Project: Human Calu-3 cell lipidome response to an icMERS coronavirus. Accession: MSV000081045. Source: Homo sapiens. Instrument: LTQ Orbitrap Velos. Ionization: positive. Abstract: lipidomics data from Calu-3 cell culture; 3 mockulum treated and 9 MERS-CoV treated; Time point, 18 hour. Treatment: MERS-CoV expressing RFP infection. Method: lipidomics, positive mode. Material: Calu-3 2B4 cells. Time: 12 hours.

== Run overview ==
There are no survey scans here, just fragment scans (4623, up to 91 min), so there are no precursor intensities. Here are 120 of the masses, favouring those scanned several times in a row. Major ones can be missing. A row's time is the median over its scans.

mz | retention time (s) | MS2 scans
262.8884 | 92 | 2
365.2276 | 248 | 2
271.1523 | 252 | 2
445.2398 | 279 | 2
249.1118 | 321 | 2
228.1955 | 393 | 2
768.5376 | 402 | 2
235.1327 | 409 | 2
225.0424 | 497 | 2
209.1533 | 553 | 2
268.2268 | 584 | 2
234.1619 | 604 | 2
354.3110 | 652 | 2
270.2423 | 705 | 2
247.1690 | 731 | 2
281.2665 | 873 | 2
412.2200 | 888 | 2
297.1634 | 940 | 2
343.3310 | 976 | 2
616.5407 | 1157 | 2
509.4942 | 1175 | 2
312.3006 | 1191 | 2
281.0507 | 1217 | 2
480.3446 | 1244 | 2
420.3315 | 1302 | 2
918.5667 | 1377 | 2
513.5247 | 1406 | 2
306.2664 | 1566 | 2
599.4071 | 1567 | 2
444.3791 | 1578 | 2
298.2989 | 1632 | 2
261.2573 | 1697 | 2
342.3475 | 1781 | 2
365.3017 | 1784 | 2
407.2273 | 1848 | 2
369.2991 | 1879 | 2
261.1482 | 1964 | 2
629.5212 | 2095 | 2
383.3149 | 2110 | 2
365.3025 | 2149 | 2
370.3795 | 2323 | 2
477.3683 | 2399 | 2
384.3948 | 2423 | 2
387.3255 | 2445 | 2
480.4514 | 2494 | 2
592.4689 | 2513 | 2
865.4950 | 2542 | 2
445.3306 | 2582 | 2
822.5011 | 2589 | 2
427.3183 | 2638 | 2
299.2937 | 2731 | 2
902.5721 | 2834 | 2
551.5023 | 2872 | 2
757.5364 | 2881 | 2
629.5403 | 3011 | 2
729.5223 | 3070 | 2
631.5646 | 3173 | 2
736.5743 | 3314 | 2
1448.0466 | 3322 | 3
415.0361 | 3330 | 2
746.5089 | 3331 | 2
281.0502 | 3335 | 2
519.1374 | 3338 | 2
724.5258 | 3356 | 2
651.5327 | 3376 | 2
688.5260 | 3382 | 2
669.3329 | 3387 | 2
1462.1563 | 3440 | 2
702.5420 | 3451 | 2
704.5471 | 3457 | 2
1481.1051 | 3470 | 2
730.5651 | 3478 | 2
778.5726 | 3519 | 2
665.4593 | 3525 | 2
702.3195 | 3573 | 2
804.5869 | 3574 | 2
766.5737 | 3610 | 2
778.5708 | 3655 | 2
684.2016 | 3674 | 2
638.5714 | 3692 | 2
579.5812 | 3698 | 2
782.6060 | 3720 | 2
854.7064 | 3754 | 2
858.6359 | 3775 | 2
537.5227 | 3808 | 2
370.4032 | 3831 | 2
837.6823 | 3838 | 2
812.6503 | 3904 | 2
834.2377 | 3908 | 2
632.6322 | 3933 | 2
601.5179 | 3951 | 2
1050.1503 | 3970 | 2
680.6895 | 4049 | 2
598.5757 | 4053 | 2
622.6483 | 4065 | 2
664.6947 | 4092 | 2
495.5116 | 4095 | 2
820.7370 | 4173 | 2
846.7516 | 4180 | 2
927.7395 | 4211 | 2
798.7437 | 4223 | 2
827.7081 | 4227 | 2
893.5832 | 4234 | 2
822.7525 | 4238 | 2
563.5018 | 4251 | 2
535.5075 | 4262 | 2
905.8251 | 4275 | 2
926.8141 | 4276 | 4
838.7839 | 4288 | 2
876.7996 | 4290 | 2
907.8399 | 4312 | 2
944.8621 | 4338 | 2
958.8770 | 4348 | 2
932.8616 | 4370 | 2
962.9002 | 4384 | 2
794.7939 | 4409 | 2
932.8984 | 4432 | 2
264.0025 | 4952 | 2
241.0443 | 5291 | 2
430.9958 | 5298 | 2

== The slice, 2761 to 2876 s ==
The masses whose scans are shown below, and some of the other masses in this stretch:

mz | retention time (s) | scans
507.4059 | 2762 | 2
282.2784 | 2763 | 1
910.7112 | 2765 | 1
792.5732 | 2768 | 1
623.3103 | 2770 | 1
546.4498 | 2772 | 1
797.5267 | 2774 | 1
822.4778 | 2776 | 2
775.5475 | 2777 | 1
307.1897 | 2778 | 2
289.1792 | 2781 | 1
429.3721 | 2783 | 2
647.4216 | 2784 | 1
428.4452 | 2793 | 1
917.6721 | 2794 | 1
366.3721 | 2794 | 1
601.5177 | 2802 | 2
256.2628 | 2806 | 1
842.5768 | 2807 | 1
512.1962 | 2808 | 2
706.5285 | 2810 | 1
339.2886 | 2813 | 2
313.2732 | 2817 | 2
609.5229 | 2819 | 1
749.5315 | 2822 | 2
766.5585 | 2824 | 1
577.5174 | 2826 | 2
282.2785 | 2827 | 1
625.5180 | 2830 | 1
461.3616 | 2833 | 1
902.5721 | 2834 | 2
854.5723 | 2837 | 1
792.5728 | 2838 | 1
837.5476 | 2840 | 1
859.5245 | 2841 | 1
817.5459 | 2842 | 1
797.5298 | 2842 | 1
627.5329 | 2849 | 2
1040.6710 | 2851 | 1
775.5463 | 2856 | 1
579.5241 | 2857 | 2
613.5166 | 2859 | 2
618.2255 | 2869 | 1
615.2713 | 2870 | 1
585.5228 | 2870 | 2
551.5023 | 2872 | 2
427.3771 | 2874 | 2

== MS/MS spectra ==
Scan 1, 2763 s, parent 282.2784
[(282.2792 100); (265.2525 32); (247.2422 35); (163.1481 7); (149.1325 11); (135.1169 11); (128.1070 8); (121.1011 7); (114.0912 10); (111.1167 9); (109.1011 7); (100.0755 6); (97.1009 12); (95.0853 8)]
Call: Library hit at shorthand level: FA 18:1 amide | C18H35NO | [M+H]+. The chain is known only by its carbons and double bonds.

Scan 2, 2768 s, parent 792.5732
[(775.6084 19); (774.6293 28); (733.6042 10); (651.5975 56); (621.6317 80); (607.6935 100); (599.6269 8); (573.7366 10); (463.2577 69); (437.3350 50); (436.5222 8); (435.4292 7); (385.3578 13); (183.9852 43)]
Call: Tentative composition C42H83NO10P+.

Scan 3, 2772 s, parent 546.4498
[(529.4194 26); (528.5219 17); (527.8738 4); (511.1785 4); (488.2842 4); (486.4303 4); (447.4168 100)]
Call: Tentative composition C34H60NO4+. A better scan would help confirm this.

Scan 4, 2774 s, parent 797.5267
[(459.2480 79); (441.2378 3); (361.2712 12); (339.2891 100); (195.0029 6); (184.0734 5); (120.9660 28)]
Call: Tentative composition C42H79NaO10P+.

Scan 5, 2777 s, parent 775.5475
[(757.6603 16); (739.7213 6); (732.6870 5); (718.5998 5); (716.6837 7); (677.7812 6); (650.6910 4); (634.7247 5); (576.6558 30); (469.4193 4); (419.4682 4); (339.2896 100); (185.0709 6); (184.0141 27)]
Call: Likely formula C42H79O10P ([M+H]+, ion C42H80O10P+). (p = 0.74) Class: Glycerophospholipids.

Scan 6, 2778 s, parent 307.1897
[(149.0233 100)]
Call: Composition C18H27O4+; not identified further. (p = 0.99). Class: Benzene and substituted derivatives.
Possible structures for C18H26O4 [M+H]+ (probability):
  0.16 Dipentyl phthalate, CCCCCOC(=O)c1ccccc1C(=O)OCCCCC
  0.84 not listed

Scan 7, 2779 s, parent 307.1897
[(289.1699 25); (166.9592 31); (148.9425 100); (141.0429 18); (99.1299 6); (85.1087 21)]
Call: Composition C18H27O4+; not identified further. A better scan would help confirm this. Some main peaks are unassigned, so the spectrum may be mixed.

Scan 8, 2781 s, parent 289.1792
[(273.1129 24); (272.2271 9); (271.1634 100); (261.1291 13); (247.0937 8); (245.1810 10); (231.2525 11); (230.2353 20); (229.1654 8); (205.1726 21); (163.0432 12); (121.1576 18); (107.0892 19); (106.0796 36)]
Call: Tentative composition C18H25O3+. A better scan would help confirm this. Some main peaks are unassigned, so the spectrum may be mixed.

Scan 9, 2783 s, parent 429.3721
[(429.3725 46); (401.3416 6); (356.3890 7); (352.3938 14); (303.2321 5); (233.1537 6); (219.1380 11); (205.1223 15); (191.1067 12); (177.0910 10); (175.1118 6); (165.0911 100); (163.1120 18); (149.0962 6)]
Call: Composition C29H49O2+; not identified further. (p = 0.99) Class: Prenol lipids.

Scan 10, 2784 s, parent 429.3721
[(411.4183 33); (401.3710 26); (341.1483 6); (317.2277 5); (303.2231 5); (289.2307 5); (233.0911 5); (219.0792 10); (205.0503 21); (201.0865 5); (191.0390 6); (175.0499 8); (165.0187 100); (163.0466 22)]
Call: Composition C29H49O2+; not identified further. A better scan would help confirm this. Some main peaks are unassigned, so the spectrum may be mixed.

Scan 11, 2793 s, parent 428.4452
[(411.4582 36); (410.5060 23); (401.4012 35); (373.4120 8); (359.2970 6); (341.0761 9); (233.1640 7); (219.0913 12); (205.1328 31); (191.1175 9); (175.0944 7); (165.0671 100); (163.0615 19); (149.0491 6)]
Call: Tentative composition C27H58NO2+. A better scan would help confirm this. Some main peaks are unassigned, so the spectrum may be mixed.

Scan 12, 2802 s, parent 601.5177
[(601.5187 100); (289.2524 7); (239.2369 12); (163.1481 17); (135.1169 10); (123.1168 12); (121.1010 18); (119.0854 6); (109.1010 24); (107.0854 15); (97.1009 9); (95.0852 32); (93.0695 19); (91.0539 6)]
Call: Fragments: 163.1481 C12H19+, 121.1010 C9H13+, 109.1010 C8H13+, 107.0854 C8H11+, 95.0852 C7H11+, 93.0695 C7H9+. Likely formula C39H70O5 ([M+H-H2O]+, ion C39H69O4+). (p = 0.96) Class: Glycerolipids.

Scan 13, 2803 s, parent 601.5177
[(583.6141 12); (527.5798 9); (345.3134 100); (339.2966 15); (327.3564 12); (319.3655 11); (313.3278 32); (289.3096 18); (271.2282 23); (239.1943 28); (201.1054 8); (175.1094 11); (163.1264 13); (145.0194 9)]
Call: Tentative composition C39H69O4+.

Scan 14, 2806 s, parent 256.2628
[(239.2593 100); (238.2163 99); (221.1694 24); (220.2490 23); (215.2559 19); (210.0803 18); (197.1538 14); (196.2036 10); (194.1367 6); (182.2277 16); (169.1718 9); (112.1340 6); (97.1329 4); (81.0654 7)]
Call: Tentative composition C16H34NO+. Some main peaks are unassigned, so the spectrum may be mixed.

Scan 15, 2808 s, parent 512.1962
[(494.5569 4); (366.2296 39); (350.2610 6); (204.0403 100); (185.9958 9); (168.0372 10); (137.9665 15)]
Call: Composition C20H34NO14+; not identified further. A better scan would help confirm this.

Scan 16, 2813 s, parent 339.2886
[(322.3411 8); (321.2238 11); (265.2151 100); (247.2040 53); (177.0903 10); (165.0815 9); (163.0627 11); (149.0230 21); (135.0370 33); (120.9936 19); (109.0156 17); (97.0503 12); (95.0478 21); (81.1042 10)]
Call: Tentative composition C21H39O3+. Some main peaks are unassigned, so the spectrum may be mixed.

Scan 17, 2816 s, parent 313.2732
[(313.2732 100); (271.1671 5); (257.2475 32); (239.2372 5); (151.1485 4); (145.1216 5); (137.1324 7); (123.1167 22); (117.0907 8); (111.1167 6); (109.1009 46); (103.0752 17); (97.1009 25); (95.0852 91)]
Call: Peaks explained: 257.2475 C16H33O2+, 123.1167 C9H15+, 109.1009 C8H13+, 103.0752 C5H11O2+, 97.1009 C7H13+, 95.0852 C7H11+. Composition C19H37O3+; not identified further. (p = 1.00) Class: Glycerolipids.

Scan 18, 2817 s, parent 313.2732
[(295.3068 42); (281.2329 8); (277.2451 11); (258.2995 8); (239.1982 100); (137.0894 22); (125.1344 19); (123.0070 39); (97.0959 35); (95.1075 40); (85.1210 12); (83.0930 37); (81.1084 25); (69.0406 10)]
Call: Tentative composition C19H37O3+. Some main peaks are unassigned, so the spectrum may be mixed.

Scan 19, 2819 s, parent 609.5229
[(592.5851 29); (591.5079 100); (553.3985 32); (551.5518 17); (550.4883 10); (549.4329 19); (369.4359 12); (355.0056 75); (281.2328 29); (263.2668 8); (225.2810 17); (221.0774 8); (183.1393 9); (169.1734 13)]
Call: Tentative composition C41H69O3+. This ion alone may not settle the call. Some main peaks are unassigned, so the spectrum may be mixed.

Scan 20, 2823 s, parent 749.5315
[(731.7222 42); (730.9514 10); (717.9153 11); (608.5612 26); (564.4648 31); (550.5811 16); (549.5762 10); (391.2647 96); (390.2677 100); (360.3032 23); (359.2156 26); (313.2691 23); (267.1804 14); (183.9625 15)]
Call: Tentative composition C40H78O10P+.

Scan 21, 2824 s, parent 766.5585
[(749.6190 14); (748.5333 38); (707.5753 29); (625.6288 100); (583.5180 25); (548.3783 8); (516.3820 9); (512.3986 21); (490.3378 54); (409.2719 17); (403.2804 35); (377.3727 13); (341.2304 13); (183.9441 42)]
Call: Tentative composition C40H81NO10P+. Some main peaks are unassigned, so the spectrum may be mixed.

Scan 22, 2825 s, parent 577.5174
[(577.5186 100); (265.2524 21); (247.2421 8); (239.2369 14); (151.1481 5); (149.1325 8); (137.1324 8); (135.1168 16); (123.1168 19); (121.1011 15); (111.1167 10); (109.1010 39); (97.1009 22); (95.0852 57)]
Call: Assigned ions: 109.1010 C8H13+, 95.0852 C7H11+. Composition C37H69O4+; not identified further. (p = 1.00) Class: Glycerolipids.

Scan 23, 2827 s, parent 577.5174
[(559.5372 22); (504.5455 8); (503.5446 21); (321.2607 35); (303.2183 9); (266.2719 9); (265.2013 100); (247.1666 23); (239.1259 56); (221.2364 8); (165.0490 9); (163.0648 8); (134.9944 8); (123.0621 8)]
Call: Composition C37H69O4+; not identified further. A better scan would help confirm this. Some main peaks are unassigned, so the spectrum may be mixed.

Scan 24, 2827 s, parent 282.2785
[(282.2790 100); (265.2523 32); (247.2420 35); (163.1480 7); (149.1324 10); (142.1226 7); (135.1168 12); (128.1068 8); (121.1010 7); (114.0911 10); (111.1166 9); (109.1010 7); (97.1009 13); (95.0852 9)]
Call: FA 18:1 amide, C18H35NO, [M+H]+ (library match).

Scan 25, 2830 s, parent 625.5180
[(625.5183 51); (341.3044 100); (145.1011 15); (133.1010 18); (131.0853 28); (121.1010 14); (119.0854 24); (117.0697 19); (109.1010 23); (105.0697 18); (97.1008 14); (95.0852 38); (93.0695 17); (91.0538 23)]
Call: Peaks explained: 341.3044 C21H41O3+, 131.0853 C10H11+, 119.0854 C9H11+, 109.1010 C8H13+, 95.0852 C7H11+, 91.0538 C7H7+. Tentative composition C41H69O4+.

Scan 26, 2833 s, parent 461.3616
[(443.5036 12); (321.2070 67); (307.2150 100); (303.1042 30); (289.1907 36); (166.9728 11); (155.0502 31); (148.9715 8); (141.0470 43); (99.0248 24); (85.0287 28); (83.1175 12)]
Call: Tentative composition C29H49O4+. A better scan would help confirm this. Some main peaks are unassigned, so the spectrum may be mixed.

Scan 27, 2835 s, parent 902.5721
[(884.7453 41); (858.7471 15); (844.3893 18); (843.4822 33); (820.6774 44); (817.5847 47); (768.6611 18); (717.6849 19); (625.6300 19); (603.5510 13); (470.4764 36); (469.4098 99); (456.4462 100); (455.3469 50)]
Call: Tentative composition C47H85NO13P+. This ion alone may not settle the call.

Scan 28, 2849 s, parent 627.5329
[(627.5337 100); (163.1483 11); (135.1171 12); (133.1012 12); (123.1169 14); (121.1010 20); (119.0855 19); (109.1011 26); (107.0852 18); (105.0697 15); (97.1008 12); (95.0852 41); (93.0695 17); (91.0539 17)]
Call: Likely formula C41H72O5 ([M+H-H2O]+, ion C41H71O4+). (p = 0.93)

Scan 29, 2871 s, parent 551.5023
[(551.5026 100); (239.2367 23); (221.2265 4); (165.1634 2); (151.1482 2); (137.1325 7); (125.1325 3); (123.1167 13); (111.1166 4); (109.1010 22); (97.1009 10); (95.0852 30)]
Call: Composition C35H67O4+; not identified further. (p = 1.00) Class: Glycerolipids.

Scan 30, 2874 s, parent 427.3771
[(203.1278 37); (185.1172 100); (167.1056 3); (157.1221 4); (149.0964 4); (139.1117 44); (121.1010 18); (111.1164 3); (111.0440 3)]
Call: Likely formula C26H50O4 ([M+H]+, ion C26H51O4+). (p = 1.00). Class: Fatty Acyls.
Possible structures for C26H50O4 [M+H]+ (probability):
  0.22 bis (2ethylhexyl) sebacate, CCCCC(CC)COC(=O)CCCCCCCCC(=O)OCC(CC)CCCC
  0.09 Dioctyl sebacate, CCCCCCCCOC(=O)CCCCCCCCC(=O)OCCCCCCCC
  0.69 not listed

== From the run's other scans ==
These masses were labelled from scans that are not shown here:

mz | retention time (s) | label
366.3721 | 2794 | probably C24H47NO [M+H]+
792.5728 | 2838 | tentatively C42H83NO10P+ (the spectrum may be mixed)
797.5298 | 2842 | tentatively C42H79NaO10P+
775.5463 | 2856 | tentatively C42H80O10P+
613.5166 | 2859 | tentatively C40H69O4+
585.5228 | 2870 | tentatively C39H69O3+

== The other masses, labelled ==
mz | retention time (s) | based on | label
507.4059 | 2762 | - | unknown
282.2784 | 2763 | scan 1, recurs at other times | putatively FA 18:1 amide, C18H35NO [M+H]+, usually a lab contaminant (perhaps background, or a peak's tail)
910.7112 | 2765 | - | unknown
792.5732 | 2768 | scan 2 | tentatively C42H83NO10P+
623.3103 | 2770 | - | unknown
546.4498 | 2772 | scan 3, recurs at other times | tentatively C34H60NO4+ (perhaps background, or a peak's tail)
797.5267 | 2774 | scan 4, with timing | probably [M+Na]+ of the molecule that gives 775.5475 (C42H79O10P)
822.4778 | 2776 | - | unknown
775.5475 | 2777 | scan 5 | probably C42H79O10P [M+H]+
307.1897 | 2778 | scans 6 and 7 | C18H27O4+
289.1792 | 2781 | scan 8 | tentatively C18H25O3+ (the spectrum may be mixed)
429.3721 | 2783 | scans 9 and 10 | C29H49O2+
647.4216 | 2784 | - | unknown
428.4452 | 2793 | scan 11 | tentatively C27H58NO2+ (the spectrum may be mixed)
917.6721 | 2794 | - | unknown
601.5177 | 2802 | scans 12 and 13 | probably C39H70O5 [M+H-H2O]+
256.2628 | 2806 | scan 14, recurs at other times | tentatively C16H34NO+ (the spectrum may be mixed) (perhaps background, or a peak's tail)
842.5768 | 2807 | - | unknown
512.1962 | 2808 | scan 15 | probably C20H34NO14+
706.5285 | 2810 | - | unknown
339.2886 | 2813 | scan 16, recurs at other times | tentatively C21H39O3+ (the spectrum may be mixed) (perhaps background, or a peak's tail)
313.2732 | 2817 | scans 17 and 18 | C19H37O3+
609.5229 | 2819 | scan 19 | tentatively C41H69O3+ (the spectrum may be mixed)
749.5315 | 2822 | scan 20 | tentatively C40H78O10P+
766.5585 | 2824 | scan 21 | tentatively C40H81NO10P+ (the spectrum may be mixed)
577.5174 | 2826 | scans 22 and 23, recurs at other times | C37H69O4+ (perhaps background, or a peak's tail)
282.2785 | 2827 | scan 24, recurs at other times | putatively FA 18:1 amide, C18H35NO [M+H]+, usually a lab contaminant (perhaps background, or a peak's tail)
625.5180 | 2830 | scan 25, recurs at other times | tentatively C41H69O4+ (perhaps background, or a peak's tail)
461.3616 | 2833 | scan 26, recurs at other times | tentatively C29H49O4+ (the spectrum may be mixed) (perhaps background, or a peak's tail)
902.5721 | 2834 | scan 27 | tentatively C47H85NO13P+
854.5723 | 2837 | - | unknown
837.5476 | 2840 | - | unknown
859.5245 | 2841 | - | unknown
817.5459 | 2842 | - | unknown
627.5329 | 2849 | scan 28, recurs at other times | probably C41H72O5 [M+H-H2O]+ (perhaps background, or a peak's tail)
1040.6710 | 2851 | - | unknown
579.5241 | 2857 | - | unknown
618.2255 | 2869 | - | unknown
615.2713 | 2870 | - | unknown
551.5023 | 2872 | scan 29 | C35H67O4+
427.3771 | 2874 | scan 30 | probably C26H50O4 [M+H]+

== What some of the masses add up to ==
- At 2777 s, 2 masses probably come from one molecule, C42H79O10P: 775.5475 [M+H]+ and 797.5267 [M+Na]+.